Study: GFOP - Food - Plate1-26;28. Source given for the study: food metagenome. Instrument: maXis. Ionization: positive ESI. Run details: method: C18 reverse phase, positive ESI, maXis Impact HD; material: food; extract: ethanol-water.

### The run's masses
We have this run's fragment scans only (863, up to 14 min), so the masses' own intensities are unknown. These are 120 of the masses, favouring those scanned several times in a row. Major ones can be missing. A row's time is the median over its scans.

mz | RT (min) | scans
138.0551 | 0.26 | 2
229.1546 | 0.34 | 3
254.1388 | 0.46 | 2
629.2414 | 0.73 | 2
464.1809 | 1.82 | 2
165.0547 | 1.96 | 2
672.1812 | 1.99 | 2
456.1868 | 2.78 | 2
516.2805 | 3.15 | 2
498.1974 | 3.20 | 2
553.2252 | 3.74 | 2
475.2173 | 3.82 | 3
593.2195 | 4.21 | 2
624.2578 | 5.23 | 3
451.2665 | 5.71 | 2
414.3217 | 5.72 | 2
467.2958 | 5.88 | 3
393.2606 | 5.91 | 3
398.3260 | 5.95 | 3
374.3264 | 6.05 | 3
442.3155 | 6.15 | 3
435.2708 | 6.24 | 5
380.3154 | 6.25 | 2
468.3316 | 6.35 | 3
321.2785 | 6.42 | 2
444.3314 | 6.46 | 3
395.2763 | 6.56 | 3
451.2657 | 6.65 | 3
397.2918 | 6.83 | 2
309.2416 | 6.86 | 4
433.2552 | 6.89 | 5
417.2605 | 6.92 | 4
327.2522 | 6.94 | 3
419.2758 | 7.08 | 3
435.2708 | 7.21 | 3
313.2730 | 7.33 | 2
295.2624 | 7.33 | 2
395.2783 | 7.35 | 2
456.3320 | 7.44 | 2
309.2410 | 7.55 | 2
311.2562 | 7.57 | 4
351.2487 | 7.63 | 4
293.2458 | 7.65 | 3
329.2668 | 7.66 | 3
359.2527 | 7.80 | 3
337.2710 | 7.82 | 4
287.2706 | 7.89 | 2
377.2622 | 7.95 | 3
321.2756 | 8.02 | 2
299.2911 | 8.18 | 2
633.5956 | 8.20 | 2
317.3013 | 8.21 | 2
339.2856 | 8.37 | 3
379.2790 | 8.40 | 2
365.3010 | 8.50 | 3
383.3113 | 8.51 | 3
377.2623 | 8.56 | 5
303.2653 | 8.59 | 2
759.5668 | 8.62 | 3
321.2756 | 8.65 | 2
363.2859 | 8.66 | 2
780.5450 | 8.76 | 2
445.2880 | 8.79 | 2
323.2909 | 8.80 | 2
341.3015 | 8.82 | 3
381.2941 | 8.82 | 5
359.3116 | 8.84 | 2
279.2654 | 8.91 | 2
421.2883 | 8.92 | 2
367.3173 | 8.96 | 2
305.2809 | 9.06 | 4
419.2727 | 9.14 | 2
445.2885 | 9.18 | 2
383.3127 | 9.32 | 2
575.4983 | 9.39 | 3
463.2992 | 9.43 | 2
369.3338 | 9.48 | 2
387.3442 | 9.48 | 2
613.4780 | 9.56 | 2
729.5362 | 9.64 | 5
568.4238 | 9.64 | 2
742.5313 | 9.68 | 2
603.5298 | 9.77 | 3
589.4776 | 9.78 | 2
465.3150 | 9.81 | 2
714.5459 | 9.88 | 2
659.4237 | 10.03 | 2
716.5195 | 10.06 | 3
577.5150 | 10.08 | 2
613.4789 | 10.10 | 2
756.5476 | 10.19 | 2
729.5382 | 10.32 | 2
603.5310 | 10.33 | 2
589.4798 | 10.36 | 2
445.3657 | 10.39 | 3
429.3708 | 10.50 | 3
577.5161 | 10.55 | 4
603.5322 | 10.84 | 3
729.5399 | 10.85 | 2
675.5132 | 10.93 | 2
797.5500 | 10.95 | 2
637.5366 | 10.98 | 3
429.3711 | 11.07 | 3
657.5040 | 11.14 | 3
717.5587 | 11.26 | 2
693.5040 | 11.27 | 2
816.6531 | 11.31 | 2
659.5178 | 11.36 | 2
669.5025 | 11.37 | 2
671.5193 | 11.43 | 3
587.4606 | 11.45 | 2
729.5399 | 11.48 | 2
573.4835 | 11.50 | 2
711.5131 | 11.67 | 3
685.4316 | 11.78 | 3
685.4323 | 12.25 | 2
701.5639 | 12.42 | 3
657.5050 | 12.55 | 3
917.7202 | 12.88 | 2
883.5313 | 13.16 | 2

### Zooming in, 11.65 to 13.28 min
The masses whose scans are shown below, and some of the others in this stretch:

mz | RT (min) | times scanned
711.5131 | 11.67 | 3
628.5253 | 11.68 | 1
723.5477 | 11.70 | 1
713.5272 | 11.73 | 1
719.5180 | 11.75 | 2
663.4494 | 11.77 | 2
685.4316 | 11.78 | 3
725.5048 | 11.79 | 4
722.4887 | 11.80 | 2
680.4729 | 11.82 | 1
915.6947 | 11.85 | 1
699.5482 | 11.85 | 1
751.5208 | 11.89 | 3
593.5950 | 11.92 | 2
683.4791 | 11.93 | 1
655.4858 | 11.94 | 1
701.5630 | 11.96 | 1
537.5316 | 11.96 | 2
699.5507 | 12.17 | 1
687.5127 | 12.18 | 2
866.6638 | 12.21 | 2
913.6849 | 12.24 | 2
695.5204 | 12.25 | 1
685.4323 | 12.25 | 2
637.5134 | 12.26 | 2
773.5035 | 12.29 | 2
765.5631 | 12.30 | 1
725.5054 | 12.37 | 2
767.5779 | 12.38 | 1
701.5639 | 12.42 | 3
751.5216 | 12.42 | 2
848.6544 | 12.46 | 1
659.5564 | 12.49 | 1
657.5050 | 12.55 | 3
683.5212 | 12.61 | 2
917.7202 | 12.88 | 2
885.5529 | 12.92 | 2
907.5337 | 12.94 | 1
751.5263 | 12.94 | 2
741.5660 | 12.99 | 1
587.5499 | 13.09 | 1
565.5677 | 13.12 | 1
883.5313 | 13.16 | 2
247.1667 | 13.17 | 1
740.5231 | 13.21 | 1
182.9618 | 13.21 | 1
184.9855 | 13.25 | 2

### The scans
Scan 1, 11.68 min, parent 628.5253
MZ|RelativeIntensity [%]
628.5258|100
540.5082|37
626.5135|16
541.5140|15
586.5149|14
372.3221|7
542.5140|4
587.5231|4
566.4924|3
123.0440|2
Losses from the precursor: C2H2O to 586.5149. Ranked ion formulas (unconfirmed): C40H70NO4+ 0.15.

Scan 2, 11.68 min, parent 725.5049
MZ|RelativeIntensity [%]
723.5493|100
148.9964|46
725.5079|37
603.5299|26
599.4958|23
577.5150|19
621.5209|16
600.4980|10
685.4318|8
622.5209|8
Ion formula probably C39H75NaO8P+.
Peak assignments: 148.9964 C2H7NaO4P+; 621.5209 C35H74O6P+; 725.5079 C39H75NaO8P+ precursor

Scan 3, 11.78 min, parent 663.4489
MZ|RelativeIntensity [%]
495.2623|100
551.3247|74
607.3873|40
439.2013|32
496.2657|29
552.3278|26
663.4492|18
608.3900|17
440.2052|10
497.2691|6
The ion is C42H64O4P+. Class: Organic phosphoric acids and derivatives.
Peak assignments: 439.2013 C26H32O4P+; 495.2623 C30H40O4P+; 551.3247 C34H48O4P+; 607.3873 C38H56O4P+ (C4H8 lost); 663.4492 C42H64O4P+ precursor

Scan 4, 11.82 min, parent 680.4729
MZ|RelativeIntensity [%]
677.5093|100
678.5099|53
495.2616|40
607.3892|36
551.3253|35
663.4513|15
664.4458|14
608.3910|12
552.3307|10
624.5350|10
Ion formula probably C42H67NO4P+. A better scan would help confirm this.

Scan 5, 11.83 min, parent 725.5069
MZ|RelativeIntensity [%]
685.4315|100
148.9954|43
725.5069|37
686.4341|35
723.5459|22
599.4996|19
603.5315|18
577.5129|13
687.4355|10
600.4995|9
Ion formula probably C39H75NaO8P+. Much of the strong signal is not assigned to this ion.

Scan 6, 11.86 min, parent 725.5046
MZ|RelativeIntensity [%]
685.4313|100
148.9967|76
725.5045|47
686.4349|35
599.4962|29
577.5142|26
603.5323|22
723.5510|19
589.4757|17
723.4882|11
Ion formula probably C39H75NaO8P+.
Peak assignments: 148.9967 C2H7NaO4P+; 603.5323 C37H72NaO4+; 725.5045 C39H75NaO8P+ precursor

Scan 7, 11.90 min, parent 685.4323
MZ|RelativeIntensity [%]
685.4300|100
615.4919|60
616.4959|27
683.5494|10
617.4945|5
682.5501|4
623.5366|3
Ion formula probably C42H63NaO4P+. This ion alone may not settle the call.

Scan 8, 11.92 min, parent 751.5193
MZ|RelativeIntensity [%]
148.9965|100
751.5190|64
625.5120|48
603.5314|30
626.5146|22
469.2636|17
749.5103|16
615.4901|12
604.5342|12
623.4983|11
C41H77NaO8P+; most likely C41H77O8P as [M+Na]+. No structure assigned. Class: Glycerophospholipids.
Peak assignments: 148.9965 C2H7NaO4P+; 751.5190 C41H77NaO8P+ precursor

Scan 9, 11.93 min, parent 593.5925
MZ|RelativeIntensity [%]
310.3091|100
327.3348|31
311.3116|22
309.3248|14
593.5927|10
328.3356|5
[M+H]+ of C38H76N2O2; probably CCCCCCCCCCCCCCCCCC(=O)NCCNC(=O)CCCCCCCCCCCCCCCCC or a near isomer. Class: Fatty Acyls.
Peak assignments: 309.3248 C20H41N2+; 310.3091 C20H40NO+; 327.3348 C20H43N2O+; 593.5927 C38H77N2O2+ precursor

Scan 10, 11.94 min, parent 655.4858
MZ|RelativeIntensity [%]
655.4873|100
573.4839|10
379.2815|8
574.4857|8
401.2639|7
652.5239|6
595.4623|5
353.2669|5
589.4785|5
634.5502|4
C39H68NaO6+; most likely C39H68O6 as [M+Na]+. No structure assigned. A better scan would help confirm this.
Peak assignments: 401.2639 C23H38NaO4+; 655.4873 C39H68NaO6+ precursor

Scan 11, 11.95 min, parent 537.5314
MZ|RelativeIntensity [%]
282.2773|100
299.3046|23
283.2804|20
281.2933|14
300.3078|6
Tentatively N-[2-(hexadecanoylamino)ethyl]hexadecanamide, CCCCCCCCCCCCCCCC(=O)NCCNC(=O)CCCCCCCCCCCCCCC or a related isomer (C34H68N2O2, [M+H]+). Class: Fatty Acyls.
Peak assignments: 281.2933 C18H37N2+; 282.2773 C18H36NO+; 299.3046 C18H39N2O+

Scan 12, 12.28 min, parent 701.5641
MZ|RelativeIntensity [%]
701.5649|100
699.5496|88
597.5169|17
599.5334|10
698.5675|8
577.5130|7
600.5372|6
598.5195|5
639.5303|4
Ranked ion formulas (unconfirmed): C39H77N2O8+ 0.09.

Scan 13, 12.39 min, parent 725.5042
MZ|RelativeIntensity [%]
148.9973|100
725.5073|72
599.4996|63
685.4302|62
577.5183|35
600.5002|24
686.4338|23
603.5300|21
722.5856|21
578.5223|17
C39H75NaO8P+; most likely C39H75O8P as [M+Na]+. No structure assigned. Class: Glycerophospholipids.
Peak assignments: 148.9973 C2H7NaO4P+; 599.4996 C37H68NaO4+; 725.5073 C39H75NaO8P+ precursor

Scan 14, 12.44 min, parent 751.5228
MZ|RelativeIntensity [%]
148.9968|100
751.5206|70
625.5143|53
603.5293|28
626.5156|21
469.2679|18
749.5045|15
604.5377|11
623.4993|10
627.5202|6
C41H77NaO8P+; most likely C41H77O8P as [M+Na]+. No structure assigned. Class: Glycerophospholipids.
Peak assignments: 148.9968 C2H7NaO4P+; 751.5206 C41H77NaO8P+ precursor

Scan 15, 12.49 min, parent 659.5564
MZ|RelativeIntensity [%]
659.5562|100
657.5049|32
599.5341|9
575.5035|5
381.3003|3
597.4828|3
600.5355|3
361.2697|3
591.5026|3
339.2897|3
Ion formula probably C40H76NaO5+. This ion alone may not settle the call.

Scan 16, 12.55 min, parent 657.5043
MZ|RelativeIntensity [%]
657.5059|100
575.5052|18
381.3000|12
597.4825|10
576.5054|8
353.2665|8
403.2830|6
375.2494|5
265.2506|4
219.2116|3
C39H70NaO6+; most likely C39H70O6 as [M+Na]+. No structure assigned. Class: Glycerolipids. A better scan would help confirm this.
Peak assignments: 219.2116 C16H27+; 597.4825 C37H66NaO4+ (C2H4O2 lost); 657.5059 C39H70NaO6+ precursor

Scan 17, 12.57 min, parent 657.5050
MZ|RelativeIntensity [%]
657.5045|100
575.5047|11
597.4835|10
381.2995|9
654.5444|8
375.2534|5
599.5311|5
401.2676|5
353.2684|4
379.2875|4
Ion formula probably C39H70NaO6+.
Peak assignments: 379.2875 C23H39O4+; 401.2676 C23H38NaO4+; 597.4835 C37H66NaO4+ (C2H4O2 lost); 657.5045 C39H70NaO6+ precursor

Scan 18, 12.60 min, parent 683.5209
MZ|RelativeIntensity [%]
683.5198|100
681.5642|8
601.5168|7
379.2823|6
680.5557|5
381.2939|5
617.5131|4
Ion formula probably C41H72NaO6+. A better scan would help confirm this.
Peak assignments: 381.2939 C21H42NaO4+; 683.5198 C41H72NaO6+ precursor

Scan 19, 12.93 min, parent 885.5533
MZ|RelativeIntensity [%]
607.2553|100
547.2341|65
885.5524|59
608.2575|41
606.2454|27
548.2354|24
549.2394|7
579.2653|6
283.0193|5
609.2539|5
C55H73N4O6+; most likely C55H72N4O6 as [M+H]+. No structure assigned. Class: Tetrapyrroles and derivatives.
Peak assignments: 547.2341 C33H31N4O4+; 579.2653 C34H35N4O5+; 607.2553 C35H35N4O6+; 885.5524 C55H73N4O6+ precursor

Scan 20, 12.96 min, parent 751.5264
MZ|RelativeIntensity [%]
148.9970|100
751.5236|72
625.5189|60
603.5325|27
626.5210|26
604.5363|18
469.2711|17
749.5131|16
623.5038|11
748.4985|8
C41H77NaO8P+; most likely C41H77O8P as [M+Na]+. No structure assigned. Class: Glycerophospholipids.
Peak assignments: 148.9970 C2H7NaO4P+; 751.5236 C41H77NaO8P+ precursor

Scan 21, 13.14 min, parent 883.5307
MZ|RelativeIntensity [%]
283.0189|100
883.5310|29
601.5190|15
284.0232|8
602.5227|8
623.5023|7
C45H81NaO13P+; most likely C45H81O13P as [M+Na]+. No structure assigned. Class: Glycerophospholipids.

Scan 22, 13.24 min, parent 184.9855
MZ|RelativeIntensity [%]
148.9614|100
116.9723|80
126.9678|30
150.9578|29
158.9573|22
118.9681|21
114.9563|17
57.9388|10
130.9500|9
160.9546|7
Reads as inorganic or metal-containing ion.

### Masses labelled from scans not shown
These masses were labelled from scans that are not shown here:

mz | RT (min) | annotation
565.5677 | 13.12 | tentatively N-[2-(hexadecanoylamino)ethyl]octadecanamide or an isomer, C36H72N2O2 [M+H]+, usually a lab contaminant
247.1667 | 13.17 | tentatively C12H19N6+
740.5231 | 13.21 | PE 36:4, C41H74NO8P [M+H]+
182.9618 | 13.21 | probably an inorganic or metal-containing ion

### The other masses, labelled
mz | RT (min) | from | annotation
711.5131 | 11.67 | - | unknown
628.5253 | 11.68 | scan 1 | unknown
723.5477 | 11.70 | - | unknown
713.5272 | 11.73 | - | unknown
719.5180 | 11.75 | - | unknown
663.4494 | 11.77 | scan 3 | C42H64O4P+
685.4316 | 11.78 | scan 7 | tentatively C42H63NaO4P+
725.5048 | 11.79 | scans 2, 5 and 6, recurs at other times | tentatively C39H75NaO8P+ (perhaps background, or a peak's tail)
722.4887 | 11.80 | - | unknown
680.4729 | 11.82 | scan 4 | tentatively C42H67NO4P+
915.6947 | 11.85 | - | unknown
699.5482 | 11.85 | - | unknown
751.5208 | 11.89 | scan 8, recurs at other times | probably C41H77O8P [M+Na]+ (perhaps background, or a peak's tail)
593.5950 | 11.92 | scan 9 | likely CCCCCCCCCCCCCCCCCC(=O)NCCNC(=O)CCCCCCCCCCCCCCCCC or an isomer, C38H76N2O2 [M+H]+, usually a lab contaminant
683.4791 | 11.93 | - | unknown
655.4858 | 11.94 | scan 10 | probably C39H68O6 [M+Na]+
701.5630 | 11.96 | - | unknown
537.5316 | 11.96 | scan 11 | tentatively N-[2-(hexadecanoylamino)ethyl]hexadecanamide or an isomer, C34H68N2O2 [M+H]+, usually a lab contaminant
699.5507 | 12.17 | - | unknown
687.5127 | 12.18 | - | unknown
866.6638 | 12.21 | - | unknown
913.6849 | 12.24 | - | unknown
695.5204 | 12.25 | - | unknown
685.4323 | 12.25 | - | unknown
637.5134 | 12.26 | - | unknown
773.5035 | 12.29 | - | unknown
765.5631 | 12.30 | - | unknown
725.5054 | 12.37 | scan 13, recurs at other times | probably C39H75O8P [M+Na]+ (perhaps background, or a peak's tail)
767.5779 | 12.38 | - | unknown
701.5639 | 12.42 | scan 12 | unknown
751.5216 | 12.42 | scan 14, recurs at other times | probably C41H77O8P [M+Na]+ (perhaps background, or a peak's tail)
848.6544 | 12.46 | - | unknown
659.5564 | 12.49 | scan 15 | tentatively C40H76NaO5+
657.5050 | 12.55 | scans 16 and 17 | probably C39H70O6 [M+Na]+
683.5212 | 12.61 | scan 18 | tentatively C41H72NaO6+
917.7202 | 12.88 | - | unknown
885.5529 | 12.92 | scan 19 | probably C55H72N4O6 [M+H]+
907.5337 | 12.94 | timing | probably [M+Na]+ of the molecule that gives 885.5529 (C55H72N4O6)
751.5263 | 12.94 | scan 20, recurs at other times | probably C41H77O8P [M+Na]+ (perhaps background, or a peak's tail)
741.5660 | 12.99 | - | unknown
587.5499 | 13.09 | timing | probably [M+Na]+ of the molecule that gives 565.5677 (tentatively N-[2-(hexadecanoylamino)ethyl]octadecanamide or an isomer), usually a lab contaminant
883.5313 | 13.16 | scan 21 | probably C45H81O13P [M+Na]+
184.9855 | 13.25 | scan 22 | probably an inorganic or metal-containing ion

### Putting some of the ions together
- At 12.92 min, 2 masses probably come from one molecule, C55H72N4O6: 885.5529 [M+H]+ and 907.5337 [M+Na]+.
- At 13.12 min, 2 masses probably come from one molecule, tentatively N-[2-(hexadecanoylamino)ethyl]octadecanamide or an isomer (C36H72N2O2), usually a lab contaminant: 565.5677 [M+H]+ and 587.5499 [M+Na]+.